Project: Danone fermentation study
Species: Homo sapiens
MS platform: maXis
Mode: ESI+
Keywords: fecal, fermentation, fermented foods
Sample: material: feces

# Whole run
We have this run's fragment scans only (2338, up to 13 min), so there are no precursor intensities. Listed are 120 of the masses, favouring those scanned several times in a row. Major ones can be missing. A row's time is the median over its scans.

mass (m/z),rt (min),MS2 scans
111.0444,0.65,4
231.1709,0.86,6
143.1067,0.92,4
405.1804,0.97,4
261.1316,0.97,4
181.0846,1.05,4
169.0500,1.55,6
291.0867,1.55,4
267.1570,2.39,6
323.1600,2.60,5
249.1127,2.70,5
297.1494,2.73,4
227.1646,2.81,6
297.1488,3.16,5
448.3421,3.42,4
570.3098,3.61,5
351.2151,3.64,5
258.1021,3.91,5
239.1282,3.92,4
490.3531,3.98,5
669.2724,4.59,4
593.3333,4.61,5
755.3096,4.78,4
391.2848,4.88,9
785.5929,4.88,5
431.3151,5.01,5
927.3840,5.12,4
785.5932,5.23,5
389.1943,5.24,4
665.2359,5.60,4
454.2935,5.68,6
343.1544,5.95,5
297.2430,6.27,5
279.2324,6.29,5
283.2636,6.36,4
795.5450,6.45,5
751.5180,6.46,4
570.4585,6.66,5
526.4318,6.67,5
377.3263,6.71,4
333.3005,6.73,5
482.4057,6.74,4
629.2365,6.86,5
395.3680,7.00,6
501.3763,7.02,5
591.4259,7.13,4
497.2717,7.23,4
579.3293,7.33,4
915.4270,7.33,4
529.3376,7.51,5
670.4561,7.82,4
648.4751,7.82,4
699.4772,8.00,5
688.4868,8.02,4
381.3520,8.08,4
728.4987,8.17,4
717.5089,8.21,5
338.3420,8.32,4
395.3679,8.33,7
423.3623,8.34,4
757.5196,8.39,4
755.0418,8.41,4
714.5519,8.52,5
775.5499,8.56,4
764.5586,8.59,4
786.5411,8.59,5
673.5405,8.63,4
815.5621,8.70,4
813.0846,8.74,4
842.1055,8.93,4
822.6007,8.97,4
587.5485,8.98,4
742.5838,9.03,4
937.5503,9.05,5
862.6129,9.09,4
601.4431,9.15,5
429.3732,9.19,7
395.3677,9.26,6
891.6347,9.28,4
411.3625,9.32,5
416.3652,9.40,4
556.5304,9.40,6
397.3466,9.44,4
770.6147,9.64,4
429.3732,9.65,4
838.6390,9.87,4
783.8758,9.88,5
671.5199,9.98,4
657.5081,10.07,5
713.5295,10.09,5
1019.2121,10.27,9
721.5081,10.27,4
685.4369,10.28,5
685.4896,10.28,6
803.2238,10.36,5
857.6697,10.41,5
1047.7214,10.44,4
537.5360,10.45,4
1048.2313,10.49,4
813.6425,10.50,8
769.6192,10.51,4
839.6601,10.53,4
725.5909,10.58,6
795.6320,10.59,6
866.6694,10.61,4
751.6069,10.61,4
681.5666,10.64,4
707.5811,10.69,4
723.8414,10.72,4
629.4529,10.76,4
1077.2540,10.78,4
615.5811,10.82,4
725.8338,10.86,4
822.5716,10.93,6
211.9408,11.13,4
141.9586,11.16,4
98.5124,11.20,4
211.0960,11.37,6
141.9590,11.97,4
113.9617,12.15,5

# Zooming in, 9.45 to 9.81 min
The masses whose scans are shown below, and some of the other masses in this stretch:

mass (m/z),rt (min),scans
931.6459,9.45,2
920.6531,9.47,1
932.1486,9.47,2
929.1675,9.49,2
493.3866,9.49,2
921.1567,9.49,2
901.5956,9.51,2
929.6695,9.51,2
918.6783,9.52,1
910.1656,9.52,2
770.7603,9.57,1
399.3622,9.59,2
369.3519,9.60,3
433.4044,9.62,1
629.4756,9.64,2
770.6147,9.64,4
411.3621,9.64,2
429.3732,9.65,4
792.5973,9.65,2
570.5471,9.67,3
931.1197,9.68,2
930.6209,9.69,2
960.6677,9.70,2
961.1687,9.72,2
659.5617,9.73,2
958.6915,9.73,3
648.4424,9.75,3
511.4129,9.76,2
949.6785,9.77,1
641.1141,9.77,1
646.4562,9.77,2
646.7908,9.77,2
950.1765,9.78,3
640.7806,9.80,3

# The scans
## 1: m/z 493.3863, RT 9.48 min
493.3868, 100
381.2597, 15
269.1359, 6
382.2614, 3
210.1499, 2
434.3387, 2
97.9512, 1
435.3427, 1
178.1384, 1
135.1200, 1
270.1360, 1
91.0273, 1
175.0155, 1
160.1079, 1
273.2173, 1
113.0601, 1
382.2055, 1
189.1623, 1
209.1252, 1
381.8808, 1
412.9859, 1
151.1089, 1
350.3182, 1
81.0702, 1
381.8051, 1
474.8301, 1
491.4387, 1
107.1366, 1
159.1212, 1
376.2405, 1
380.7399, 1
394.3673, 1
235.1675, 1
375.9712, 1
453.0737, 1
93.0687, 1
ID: Ion formula probably C28H54NaO5+.

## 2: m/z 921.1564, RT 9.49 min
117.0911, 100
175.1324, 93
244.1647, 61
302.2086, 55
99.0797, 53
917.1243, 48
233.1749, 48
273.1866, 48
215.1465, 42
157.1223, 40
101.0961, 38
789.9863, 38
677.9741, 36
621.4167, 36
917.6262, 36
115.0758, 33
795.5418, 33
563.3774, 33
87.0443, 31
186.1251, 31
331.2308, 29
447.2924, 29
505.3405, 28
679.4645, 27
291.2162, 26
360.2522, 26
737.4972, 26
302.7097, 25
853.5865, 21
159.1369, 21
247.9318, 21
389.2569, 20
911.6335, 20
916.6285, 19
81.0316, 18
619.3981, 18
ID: Low-mass fragments fit 157.1223 C9H17O2+, 117.0911 C6H13O2+, 115.0758 C6H11O2+, 101.0961 C6H13O+, 87.0443 C4H7O2+.

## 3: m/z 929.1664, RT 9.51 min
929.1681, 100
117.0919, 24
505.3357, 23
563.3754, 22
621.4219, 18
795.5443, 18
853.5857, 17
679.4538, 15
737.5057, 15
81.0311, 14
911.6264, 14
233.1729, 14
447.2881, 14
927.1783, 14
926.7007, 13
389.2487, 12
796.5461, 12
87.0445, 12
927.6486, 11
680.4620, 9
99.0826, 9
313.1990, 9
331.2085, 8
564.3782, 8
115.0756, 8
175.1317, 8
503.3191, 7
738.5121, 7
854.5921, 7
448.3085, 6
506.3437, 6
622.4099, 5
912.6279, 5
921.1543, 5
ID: Low-mass fragments fit 115.0756 C6H11O2+, 87.0445 C4H7O2+.

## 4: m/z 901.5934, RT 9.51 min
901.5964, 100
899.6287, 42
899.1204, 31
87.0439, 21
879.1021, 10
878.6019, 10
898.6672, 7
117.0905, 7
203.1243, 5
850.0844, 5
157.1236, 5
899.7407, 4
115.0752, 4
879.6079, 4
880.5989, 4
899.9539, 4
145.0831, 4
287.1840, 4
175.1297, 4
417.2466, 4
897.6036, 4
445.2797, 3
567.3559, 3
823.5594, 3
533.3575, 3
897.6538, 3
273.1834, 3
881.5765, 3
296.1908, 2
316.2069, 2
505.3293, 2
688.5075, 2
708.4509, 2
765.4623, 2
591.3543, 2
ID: Low-mass fragments fit 115.0752 C6H11O2+, 87.0439 C4H7O2+.

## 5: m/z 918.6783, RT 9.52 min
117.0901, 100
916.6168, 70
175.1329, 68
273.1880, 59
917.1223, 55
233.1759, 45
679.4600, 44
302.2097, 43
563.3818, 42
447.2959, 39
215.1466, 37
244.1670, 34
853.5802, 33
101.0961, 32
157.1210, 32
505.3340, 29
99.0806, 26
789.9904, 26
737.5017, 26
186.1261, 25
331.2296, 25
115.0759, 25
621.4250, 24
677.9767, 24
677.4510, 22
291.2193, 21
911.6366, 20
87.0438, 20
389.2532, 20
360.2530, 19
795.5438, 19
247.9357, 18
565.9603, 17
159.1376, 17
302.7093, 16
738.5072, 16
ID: Low-mass fragments fit 159.1376 C9H19O2+, 115.0759 C6H11O2+, 101.0961 C6H13O+, 99.0806 C6H11O+, 87.0438 C4H7O2+.

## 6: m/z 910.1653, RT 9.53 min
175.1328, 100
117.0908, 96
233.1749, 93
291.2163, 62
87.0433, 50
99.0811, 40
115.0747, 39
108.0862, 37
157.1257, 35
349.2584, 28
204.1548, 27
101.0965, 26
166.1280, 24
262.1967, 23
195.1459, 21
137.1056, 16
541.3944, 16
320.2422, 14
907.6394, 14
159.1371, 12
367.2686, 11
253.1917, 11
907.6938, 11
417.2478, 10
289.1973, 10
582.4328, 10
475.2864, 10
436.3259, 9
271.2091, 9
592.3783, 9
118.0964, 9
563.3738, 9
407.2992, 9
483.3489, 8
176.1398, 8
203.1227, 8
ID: Low-mass fragments fit 117.0908 C6H13O2+, 101.0965 C6H13O+.

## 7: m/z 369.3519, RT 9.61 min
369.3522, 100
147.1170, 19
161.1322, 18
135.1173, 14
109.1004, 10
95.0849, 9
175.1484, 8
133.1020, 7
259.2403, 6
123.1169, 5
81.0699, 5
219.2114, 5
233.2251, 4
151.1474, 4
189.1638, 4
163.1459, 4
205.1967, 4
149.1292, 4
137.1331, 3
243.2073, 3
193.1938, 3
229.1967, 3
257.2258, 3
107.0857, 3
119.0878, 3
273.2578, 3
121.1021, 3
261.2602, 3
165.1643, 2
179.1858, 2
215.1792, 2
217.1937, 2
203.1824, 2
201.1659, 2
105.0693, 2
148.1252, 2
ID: Ion formula C27H45+; adduct and structure open. Class: Steroids and steroid derivatives.
Peak formulas, by exact mass:
- 369.3522 C27H45+ (precursor)
- 273.2578 C20H33+ (C7H12 lost)
- 257.2258 C19H29+
- 219.2114 C16H27+
- 215.1792 C16H23+
- 189.1638 C14H21+
- 175.1484 C13H19+
- 165.1643 C12H21+
- 161.1322 C12H17+
- 151.1474 C11H19+
- 148.1252 C11H16+•
- 147.1170 C11H15+
- 137.1331 C10H17+
- 135.1173 C10H15+
- 133.1020 C10H13+
- 123.1169 C9H15+
- 121.1021 C9H13+
- 109.1004 C8H13+
- 107.0857 C8H11+
- 105.0693 C8H9+
- 95.0849 C7H11+
- 81.0699 C6H9+

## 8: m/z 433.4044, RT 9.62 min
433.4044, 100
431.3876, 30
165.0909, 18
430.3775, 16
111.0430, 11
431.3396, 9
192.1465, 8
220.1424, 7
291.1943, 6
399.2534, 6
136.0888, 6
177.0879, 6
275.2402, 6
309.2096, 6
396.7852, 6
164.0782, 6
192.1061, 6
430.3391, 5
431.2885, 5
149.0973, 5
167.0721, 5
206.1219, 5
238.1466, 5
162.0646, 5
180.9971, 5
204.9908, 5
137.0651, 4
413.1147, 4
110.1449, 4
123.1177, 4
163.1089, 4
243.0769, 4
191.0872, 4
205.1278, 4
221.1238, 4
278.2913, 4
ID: Ion formula probably C29H53O2+.

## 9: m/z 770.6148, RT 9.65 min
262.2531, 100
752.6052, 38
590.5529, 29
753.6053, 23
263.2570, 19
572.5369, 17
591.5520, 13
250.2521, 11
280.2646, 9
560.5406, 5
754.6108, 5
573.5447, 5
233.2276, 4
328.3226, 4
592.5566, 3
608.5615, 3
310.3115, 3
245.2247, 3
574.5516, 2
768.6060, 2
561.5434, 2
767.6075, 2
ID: Likely formula C44H83NO9 ([M+H]+, ion C44H84NO9+). Class: Sphingolipids.
Peak formulas, by exact mass:
- 752.6052 C44H82NO8+ (H2O lost)
- 591.5520 C42H71O+
- 590.5529 C38H72NO3+
- 573.5447 C35H73O5+
- 560.5406 C37H70NO2+
- 280.2646 C18H34NO+
- 262.2531 C18H32N+

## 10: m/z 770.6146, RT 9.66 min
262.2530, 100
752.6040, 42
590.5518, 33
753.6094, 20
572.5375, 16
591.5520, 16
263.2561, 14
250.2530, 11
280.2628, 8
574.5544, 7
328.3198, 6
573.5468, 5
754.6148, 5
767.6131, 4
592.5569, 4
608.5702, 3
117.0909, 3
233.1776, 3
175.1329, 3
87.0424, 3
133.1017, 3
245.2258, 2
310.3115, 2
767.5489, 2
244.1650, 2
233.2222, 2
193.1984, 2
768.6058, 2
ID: Ion formula C44H84NO9+; adduct and structure open. Class: Sphingolipids.
Peak formulas, by exact mass:
- 752.6040 C44H82NO8+ (H2O lost)
- 591.5520 C42H71O+
- 590.5518 C38H72NO3+
- 574.5544 C38H72NO2+
- 573.5468 C35H73O5+
- 280.2628 C18H34NO+
- 262.2530 C18H32N+
- 250.2530 C17H32N+

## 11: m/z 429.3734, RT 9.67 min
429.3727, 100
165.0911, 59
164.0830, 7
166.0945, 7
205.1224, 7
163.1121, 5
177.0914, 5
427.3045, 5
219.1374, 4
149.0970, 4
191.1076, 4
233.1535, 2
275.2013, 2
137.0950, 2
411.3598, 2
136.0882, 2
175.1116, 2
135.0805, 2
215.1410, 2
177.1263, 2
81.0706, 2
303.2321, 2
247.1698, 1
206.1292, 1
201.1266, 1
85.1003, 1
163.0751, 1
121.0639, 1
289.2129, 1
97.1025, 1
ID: Ion formula C29H49O2+; adduct and structure open. Class: Prenol lipids.
Peak formulas, by exact mass:
- 429.3727 C29H49O2+ (precursor)
- 219.1374 C14H19O2+
- 205.1224 C13H17O2+
- 191.1076 C12H15O2+
- 177.0914 C11H13O2+
- 165.0911 C10H13O2+
- 164.0830 C10H12O2+•
- 163.1121 C11H15O+
- 149.0970 C10H13O+

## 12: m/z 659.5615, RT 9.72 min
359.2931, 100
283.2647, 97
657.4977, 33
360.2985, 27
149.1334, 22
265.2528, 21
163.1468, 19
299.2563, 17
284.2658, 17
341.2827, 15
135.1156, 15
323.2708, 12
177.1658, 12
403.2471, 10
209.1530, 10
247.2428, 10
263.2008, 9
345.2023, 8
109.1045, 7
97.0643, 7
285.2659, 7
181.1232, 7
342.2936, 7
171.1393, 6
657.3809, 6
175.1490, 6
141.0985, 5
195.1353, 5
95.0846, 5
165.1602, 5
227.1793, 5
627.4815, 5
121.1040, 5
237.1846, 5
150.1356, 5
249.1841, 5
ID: Ion formula probably C42H75O5+. This scan alone may not settle the call.

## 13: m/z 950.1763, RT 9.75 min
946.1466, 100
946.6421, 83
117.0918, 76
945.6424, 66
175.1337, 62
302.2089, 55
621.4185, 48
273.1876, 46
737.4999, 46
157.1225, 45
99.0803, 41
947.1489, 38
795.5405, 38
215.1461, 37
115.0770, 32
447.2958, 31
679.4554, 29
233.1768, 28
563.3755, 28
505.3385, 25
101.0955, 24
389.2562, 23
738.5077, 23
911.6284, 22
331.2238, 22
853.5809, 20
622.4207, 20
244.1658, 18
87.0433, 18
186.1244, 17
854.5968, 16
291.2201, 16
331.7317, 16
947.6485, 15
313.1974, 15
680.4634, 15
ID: Low-mass fragments fit 157.1225 C9H17O2+, 99.0803 C6H11O+.

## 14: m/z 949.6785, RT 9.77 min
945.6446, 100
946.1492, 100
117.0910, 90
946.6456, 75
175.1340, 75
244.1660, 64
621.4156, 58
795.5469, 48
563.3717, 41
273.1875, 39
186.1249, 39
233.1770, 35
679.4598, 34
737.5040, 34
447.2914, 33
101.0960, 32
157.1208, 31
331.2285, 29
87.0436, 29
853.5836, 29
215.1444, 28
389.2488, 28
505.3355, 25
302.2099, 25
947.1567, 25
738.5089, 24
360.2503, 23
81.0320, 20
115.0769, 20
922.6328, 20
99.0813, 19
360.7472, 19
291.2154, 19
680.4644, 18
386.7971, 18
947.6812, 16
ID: Low-mass fragments fit 117.0910 C6H13O2+, 101.0960 C6H13O+.

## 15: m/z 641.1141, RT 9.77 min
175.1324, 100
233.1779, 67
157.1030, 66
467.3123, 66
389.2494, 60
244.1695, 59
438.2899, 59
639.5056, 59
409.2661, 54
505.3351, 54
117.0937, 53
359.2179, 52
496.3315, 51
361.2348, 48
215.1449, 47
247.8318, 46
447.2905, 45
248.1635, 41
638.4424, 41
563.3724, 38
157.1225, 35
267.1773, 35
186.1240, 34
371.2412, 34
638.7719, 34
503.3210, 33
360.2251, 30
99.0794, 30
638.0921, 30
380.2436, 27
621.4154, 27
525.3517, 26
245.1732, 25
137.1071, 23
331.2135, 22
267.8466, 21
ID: Ion formula probably C30H25O16+. This scan alone may not settle the call. Some main peaks are unassigned, so the spectrum may be mixed.

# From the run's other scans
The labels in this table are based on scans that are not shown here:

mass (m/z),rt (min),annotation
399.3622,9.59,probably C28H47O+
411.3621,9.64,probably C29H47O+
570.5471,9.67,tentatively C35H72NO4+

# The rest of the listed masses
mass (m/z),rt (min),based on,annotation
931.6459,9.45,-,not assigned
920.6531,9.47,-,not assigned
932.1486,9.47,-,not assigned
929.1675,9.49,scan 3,not assigned
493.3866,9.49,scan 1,tentatively C28H54NaO5+
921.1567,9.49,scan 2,not assigned
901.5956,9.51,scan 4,not assigned
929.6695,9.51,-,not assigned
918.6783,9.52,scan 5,not assigned
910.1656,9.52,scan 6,not assigned
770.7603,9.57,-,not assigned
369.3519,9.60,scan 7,C27H45+
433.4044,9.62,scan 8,tentatively C29H53O2+
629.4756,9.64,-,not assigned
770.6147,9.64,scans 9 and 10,probably C44H83NO9 [M+H]+
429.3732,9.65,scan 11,C29H49O2+
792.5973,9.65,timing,probably [M+Na]+ of the molecule that gives 770.6147 (C44H83NO9)
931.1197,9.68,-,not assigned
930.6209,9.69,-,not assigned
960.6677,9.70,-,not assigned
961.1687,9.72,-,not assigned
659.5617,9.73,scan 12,tentatively C42H75O5+
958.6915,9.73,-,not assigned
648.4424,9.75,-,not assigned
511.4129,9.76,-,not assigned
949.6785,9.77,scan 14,not assigned
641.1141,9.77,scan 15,tentatively C30H25O16+ (the spectrum may be mixed)
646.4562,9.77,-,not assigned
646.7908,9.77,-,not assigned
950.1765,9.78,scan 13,not assigned
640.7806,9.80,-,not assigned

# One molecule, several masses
- At 9.64 min, 2 masses probably come from one molecule, C44H83NO9: 770.6147 [M+H]+ and 792.5973 [M+Na]+.